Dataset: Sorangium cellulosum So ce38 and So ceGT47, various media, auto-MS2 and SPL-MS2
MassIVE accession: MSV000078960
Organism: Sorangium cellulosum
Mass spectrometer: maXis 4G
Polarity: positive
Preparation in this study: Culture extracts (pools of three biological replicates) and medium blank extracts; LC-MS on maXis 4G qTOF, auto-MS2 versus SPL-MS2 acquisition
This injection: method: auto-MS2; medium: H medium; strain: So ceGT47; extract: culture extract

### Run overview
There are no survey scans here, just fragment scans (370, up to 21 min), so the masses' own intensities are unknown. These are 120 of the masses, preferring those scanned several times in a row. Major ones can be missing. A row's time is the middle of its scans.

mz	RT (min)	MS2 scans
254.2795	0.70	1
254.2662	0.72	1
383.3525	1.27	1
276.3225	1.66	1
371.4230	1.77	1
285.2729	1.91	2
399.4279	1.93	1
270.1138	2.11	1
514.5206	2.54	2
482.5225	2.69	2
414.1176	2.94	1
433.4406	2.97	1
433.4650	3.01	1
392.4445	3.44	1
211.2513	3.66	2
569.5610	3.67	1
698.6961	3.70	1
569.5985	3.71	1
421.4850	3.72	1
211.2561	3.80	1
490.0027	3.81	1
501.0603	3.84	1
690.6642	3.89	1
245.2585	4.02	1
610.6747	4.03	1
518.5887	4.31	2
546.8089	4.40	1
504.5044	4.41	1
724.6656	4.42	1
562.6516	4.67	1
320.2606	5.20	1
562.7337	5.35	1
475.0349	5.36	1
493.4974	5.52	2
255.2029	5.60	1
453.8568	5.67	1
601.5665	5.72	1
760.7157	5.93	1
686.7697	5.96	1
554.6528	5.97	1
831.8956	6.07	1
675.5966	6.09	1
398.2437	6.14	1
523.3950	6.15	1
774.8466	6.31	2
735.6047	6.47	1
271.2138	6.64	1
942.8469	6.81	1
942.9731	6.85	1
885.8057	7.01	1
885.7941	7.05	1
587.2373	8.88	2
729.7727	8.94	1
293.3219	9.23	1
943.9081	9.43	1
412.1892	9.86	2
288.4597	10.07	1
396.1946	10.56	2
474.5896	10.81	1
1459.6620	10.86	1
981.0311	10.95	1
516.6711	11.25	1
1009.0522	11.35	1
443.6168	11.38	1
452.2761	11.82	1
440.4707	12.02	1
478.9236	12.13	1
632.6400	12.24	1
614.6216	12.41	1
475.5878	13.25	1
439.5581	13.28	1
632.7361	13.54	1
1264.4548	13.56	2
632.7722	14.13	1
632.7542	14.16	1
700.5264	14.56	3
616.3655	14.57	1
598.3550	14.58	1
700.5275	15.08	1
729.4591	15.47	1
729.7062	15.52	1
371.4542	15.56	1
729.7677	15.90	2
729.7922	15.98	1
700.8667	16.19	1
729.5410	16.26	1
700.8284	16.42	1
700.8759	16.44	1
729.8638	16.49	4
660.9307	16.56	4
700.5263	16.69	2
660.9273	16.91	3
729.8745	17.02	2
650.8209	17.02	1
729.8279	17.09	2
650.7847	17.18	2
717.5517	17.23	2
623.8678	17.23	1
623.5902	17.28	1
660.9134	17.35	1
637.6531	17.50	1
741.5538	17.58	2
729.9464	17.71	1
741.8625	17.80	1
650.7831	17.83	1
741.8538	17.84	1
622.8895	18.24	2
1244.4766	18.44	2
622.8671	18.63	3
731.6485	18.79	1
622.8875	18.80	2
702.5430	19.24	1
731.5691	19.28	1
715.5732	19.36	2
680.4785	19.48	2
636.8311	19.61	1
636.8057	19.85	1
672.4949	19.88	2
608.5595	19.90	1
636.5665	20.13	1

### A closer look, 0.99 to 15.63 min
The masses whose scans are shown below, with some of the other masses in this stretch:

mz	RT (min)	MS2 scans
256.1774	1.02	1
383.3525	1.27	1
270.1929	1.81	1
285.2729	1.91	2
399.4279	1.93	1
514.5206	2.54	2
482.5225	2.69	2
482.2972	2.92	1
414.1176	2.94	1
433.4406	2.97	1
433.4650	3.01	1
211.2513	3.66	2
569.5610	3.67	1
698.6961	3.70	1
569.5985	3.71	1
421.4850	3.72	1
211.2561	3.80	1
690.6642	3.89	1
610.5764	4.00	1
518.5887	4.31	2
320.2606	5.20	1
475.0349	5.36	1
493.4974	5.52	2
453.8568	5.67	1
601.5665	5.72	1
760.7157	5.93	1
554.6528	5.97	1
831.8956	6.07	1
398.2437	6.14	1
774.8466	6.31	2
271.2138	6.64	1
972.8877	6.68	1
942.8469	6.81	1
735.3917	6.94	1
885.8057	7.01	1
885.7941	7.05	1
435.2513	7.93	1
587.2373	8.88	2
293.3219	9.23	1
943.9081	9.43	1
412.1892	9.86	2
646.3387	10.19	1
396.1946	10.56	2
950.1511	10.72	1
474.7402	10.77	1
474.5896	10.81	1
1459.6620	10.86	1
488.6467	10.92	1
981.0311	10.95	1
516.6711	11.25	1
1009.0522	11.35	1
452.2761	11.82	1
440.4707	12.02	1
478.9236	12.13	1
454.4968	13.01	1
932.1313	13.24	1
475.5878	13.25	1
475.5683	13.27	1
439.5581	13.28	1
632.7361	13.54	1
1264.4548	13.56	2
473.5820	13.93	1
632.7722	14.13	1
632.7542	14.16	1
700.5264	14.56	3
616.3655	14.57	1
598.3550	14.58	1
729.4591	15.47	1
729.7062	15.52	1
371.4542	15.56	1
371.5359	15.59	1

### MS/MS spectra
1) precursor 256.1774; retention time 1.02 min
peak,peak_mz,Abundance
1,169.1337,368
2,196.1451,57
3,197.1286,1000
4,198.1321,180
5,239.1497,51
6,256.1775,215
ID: No formula scored well. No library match.

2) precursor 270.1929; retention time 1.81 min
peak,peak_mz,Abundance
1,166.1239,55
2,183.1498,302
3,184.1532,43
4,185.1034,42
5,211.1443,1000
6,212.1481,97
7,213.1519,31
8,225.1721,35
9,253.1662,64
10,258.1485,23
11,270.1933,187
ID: Tentatively cyclo(L-Leu-Arg), CC(C)CC1NC(=O)C(CCCNC(=N)N)NC1=O or a related isomer (C12H23N5O2, [M+H]+). Class: Carboxylic acids and derivatives.
Annotated peaks:
- m/z 183.1498 C10H19N2O+ (C2H5N3O lost)
- m/z 185.1034 C7H13N4O2+ (C5H11N lost)
- m/z 211.1443 C11H19N2O2+ (CH5N3 lost)
- m/z 253.1662 C12H21N4O2+ (NH3 lost)
- m/z 270.1933 precursor
Structure candidates for C12H23N5O2 [M+H]+, most likely first:
- cyclo(L-Leu-Arg), CC(C)CC1NC(=O)C(CCCNC(=N)N)NC1=O (36%)
- CCC(C)C1NC(=O)C(CCCNC(=N)N)NC1=O (in silico) (8%)
- none of these (56%)

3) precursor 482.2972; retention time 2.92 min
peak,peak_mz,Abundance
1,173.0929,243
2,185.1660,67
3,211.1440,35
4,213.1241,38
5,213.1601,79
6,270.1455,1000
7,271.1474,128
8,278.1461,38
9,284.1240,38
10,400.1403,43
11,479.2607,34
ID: Ion C23H40N5O6+, likely [M+H]+ of C23H39N5O6; structure open. Class: Polypeptides.
Annotated peaks:
- m/z 173.0929 C7H13N2O3+
- m/z 185.1660 C10H21N2O+
- m/z 213.1601 C11H21N2O2+
- m/z 270.1455 C12H20N3O4+

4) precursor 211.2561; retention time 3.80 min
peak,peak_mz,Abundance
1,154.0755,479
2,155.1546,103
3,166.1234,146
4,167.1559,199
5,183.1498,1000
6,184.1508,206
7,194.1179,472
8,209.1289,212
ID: No formula scored well. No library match.

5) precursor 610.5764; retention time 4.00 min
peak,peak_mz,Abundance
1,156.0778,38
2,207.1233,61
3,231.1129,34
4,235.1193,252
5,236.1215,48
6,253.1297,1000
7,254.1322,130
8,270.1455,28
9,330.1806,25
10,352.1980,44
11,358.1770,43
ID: Tentative formulas, best first: C38H76NO4+, score 0.38. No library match.

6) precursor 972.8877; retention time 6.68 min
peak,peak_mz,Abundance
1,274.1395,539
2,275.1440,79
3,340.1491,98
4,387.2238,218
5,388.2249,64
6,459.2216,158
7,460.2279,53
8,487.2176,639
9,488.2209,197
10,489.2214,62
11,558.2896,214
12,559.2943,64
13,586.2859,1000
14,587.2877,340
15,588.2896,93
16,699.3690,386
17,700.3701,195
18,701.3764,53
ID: Ion formula probably C62H118NO6+. Much of the strong signal is not assigned to this ion.

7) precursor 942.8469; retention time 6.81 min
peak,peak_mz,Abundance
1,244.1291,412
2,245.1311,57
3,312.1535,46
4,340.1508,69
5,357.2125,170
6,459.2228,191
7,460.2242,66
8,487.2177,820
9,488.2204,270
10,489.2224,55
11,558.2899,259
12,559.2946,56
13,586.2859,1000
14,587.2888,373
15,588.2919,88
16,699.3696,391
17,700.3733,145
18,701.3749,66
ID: Ion formula probably C60H112NO6+. Much of the strong signal is not assigned to this ion.

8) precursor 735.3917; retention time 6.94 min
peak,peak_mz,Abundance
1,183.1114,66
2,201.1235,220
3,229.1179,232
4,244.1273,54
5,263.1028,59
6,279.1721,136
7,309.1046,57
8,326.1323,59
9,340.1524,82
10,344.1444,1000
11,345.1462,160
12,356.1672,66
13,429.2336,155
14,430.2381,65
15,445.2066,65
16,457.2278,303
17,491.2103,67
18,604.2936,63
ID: Ion C35H55N6O11+, likely [M+H]+ of C35H54N6O11; structure open.
Annotated peaks:
- m/z 201.1235 C9H17N2O3+
- m/z 309.1046 C9H17N4O8+
- m/z 356.1672 C12H26N3O9+
- m/z 604.2936 C29H42N5O9+

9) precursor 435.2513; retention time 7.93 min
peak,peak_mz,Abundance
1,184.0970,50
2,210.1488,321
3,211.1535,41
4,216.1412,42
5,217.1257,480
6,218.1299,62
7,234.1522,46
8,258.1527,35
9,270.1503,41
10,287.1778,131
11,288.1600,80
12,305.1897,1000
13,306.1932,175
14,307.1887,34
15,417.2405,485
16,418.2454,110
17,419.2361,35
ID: Ion C20H39N2O6S+, likely [M+H]+ of C20H38N2O6S; structure open.
Annotated peaks:
- m/z 184.0970 C9H14NO3+
- m/z 210.1488 C12H20NO2+
- m/z 216.1412 C11H22NOS+
- m/z 217.1257 C11H21O2S+
- m/z 234.1522 C11H24NO2S+
- m/z 287.1778 C14H27N2O2S+
- m/z 288.1600 C17H22NO3+
- m/z 305.1897 C14H29N2O3S+
- m/z 417.2405 C20H37N2O5S+ (H2O lost)

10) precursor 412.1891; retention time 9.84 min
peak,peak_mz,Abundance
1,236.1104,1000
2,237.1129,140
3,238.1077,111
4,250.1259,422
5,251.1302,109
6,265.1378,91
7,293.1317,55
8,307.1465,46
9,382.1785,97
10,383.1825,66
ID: Lipothiazole D, CC(C)CCCCCc1nc(C=CC(=O)NCC(=O)NC(CO)C(=O)O)cs1 or a close isomer (C19H29N3O5S, [M+H]+). Class: Carboxylic acids and derivatives.
Annotated peaks:
- m/z 236.1104 C13H18NOS+
- m/z 238.1077 C12H16NO4+
- m/z 250.1259 C14H20NOS+
- m/z 265.1378 C14H21N2OS+
- m/z 293.1317 C15H21N2O2S+
- m/z 307.1465 C16H23N2O2S+
- m/z 382.1785 C18H28N3O4S+ (CH2O lost)

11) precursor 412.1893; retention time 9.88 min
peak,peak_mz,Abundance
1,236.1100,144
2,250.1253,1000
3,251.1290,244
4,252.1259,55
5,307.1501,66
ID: Tentatively CC(C)CCCCCc1nc(CCC(=O)N=CC(=O)NC(CO)C(=O)O)cs1 or a related isomer (C19H29N3O5S, [M+H]+). Class: Carboxylic acids and derivatives.
Annotated peaks:
- m/z 236.1100 C13H18NOS+
- m/z 250.1253 C14H20NOS+
- m/z 252.1259 C10H22NO4S+
Structure candidates for C19H29N3O5S [M+H]+, most likely first:
- CC(C)CCCCCc1nc(CCC(=O)N=CC(=O)NC(CO)C(=O)O)cs1 (40%)
- none of these (60%)

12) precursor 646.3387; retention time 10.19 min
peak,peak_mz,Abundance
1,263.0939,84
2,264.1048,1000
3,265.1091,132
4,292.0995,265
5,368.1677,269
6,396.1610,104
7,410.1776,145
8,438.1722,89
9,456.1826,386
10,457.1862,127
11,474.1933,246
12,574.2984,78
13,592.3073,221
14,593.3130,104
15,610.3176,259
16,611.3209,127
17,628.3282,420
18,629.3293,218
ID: Ion C35H52NO8S+, likely [M+H]+ of C35H51NO8S; structure open. Class: Azoles.
Annotated peaks:
- m/z 263.0939 C11H19O5S+
- m/z 264.1048 C14H18NO2S+
- m/z 292.0995 C15H18NO3S+
- m/z 396.1610 C23H26NO3S+
- m/z 456.1826 C25H30NO5S+
- m/z 474.1933 C25H32NO6S+
- m/z 574.2984 C35H44NO4S+
- m/z 592.3073 C35H46NO5S+ (3 H2O lost)
- m/z 610.3176 C35H48NO6S+ (2 H2O lost)
- m/z 628.3282 C35H50NO7S+ (H2O lost)

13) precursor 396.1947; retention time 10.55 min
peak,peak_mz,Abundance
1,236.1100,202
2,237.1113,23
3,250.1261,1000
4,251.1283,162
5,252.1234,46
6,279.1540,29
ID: Ion C19H30N3O4S+, likely [M+H]+ of C19H29N3O4S; structure open. Class: Carboxylic acids and derivatives.
Annotated peaks:
- m/z 236.1100 C13H18NOS+
- m/z 250.1261 C14H20NOS+
- m/z 252.1234 C13H18NO4+

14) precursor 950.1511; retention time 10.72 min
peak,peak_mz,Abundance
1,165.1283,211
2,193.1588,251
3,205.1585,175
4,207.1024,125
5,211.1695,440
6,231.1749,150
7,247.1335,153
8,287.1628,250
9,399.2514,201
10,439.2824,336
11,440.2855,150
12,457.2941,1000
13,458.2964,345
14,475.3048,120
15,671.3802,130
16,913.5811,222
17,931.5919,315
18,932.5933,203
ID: By mass alone: 165.1283 C11H17O+. No formula scored well. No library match.

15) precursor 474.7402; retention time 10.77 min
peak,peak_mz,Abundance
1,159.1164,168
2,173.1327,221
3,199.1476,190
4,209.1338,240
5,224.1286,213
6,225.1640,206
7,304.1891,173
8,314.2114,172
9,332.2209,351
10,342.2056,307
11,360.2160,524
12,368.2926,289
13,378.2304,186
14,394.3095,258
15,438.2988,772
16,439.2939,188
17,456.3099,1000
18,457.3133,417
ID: By mass alone: 173.1327 C13H17+, 159.1164 C12H15+. No formula scored well. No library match.

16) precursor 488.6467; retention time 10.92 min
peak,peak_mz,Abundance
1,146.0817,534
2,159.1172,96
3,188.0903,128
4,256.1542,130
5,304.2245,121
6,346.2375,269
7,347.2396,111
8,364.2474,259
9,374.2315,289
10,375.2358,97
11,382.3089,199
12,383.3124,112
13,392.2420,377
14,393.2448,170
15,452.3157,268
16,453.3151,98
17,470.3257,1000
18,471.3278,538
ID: By mass alone: 159.1172 C12H15+, 146.0817 C6H12NO3+. No formula scored well. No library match.

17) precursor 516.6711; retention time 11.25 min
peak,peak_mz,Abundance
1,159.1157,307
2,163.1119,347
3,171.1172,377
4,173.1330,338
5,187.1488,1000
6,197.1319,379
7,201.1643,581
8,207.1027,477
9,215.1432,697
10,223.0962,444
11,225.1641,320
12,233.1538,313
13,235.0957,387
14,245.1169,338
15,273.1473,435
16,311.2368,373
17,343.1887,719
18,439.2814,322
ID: By mass alone: 173.1330 C13H17+, 171.1172 C13H15+. No formula scored well. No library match.

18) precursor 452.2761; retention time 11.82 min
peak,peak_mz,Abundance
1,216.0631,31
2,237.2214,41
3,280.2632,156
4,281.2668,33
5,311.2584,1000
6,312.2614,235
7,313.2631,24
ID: [M+H]+ of LPE 16:1, C21H42NO7P (rule-based lipid annotation). The chain is known only by its carbons and double bonds.
Annotated peaks:
- m/z 237.2214 C16H29O+
- m/z 280.2632 C18H34NO+
- m/z 311.2584 C19H35O3+

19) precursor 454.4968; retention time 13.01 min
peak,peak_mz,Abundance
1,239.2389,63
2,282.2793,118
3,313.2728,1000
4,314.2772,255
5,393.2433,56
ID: Ion formula probably C30H64NO+. Much of the strong signal is not assigned to this ion.

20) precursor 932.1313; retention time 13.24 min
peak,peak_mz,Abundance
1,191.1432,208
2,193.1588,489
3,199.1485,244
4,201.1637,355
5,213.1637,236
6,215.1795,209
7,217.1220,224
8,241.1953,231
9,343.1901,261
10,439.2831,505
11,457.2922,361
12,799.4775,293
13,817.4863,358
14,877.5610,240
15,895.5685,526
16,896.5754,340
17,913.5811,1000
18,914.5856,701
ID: No formula scored well. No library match.

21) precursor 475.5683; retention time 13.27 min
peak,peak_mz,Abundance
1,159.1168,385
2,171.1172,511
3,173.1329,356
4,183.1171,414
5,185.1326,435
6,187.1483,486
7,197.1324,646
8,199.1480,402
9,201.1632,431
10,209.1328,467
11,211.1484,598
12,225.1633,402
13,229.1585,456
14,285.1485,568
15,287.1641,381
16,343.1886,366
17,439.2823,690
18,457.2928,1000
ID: By mass alone: 173.1329 C13H17+, 171.1172 C13H15+, 159.1168 C12H15+. No formula scored well. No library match.

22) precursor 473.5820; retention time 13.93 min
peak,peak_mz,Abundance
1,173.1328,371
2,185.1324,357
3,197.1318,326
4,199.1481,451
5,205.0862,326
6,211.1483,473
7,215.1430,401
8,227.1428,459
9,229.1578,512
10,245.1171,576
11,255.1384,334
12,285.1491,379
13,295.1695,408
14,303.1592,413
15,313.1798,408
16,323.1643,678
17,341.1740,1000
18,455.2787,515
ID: By mass alone: 173.1328 C13H17+. No formula scored well. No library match.

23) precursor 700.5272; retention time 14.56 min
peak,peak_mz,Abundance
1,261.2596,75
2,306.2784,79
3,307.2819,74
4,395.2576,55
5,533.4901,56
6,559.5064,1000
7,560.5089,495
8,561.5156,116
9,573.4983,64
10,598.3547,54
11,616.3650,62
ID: Composition C39H75NO7P+; not identified further. Class: Glycerophospholipids.
Annotated peaks:
- m/z 306.2784 C20H36NO+
- m/z 533.4901 C35H65O3+
- m/z 559.5064 C37H67O3+
- m/z 573.4983 C34H70O4P+

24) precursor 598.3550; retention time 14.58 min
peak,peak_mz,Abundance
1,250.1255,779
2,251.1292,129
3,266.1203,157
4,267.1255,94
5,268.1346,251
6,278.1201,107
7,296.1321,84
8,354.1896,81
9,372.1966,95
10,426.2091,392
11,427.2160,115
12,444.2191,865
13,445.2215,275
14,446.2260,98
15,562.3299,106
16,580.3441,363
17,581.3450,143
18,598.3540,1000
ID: Composition C35H52NO5S+; not identified further. Class: Azoles.
Annotated peaks:
- m/z 250.1255 C14H20NOS+
- m/z 266.1203 C14H20NO2S+
- m/z 267.1255 C11H23O5S+
- m/z 278.1201 C15H20NO2S+
- m/z 296.1321 C15H22NO3S+
- m/z 354.1896 C22H28NOS+
- m/z 426.2091 C25H32NO3S+
- m/z 427.2160 C25H33NO3S+•
- m/z 444.2191 C25H34NO4S+
- m/z 580.3441 C35H50NO4S+ (H2O lost)
- m/z 598.3540 precursor

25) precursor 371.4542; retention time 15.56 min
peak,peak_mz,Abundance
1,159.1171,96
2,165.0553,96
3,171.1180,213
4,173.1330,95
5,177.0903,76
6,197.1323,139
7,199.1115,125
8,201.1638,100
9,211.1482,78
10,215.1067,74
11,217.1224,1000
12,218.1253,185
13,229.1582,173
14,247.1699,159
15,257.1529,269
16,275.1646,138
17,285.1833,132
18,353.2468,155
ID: By mass alone: 171.1180 C13H15+, 159.1171 C12H15+. No formula scored well. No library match.

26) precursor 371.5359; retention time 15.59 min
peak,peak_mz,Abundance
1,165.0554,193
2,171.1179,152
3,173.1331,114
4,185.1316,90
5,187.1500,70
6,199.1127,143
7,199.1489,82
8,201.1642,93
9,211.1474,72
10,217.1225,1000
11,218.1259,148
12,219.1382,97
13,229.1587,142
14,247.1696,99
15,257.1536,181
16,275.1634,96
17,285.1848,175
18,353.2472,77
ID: By mass alone: 171.1179 C13H15+. No formula scored well. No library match.

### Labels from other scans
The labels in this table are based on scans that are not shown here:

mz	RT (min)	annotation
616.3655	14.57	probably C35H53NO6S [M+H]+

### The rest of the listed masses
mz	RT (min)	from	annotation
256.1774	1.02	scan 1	unknown
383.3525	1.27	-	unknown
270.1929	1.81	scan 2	tentatively cyclo(L-Leu-Arg) or an isomer, C12H23N5O2 [M+H]+
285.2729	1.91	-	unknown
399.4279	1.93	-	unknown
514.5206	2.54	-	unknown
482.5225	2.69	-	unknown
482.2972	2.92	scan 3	probably C23H39N5O6 [M+H]+
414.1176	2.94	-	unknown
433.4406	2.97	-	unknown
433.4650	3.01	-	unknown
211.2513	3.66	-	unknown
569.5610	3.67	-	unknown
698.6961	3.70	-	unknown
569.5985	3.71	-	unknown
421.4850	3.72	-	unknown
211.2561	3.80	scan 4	unknown
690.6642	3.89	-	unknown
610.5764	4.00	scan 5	unknown
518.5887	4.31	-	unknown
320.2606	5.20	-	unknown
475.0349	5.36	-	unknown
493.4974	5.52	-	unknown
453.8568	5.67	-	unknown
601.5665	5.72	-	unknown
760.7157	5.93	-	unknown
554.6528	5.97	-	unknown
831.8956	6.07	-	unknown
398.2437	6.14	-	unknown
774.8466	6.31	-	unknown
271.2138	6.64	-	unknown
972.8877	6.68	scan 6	tentatively C62H118NO6+ (the spectrum may be mixed)
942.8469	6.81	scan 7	tentatively C60H112NO6+ (the spectrum may be mixed)
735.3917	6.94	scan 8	probably C35H54N6O11 [M+H]+
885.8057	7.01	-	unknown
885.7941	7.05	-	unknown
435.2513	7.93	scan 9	probably C20H38N2O6S [M+H]+
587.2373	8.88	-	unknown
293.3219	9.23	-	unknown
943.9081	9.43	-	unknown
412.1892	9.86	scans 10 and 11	Lipothiazole D or an isomer, C19H29N3O5S [M+H]+
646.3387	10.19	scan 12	probably C35H51NO8S [M+H]+
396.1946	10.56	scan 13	probably C19H29N3O4S [M+H]+
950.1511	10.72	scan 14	unknown
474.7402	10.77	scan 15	unknown
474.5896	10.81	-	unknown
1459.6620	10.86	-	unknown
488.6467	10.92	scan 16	unknown
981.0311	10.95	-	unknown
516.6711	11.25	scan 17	unknown
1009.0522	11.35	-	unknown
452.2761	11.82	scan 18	LPE 16:1, C21H42NO7P [M+H]+
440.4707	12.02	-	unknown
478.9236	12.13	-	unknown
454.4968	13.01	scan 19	tentatively C30H64NO+ (the spectrum may be mixed)
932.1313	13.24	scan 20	unknown
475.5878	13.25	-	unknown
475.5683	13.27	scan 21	unknown
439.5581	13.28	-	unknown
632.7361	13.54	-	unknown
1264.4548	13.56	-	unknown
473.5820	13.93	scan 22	unknown
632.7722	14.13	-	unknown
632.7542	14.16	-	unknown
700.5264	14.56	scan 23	C39H75NO7P+
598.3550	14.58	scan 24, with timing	probably [M+H-H2O]+ of the molecule that gives 616.3655 (C35H53NO6S)
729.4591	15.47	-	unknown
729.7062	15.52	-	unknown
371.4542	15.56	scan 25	unknown
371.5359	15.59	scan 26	unknown

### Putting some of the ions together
- At 14.57 min, 2 masses probably come from one molecule, C35H53NO6S: 616.3655 [M+H]+ and 598.3550 [M+H-H2O]+.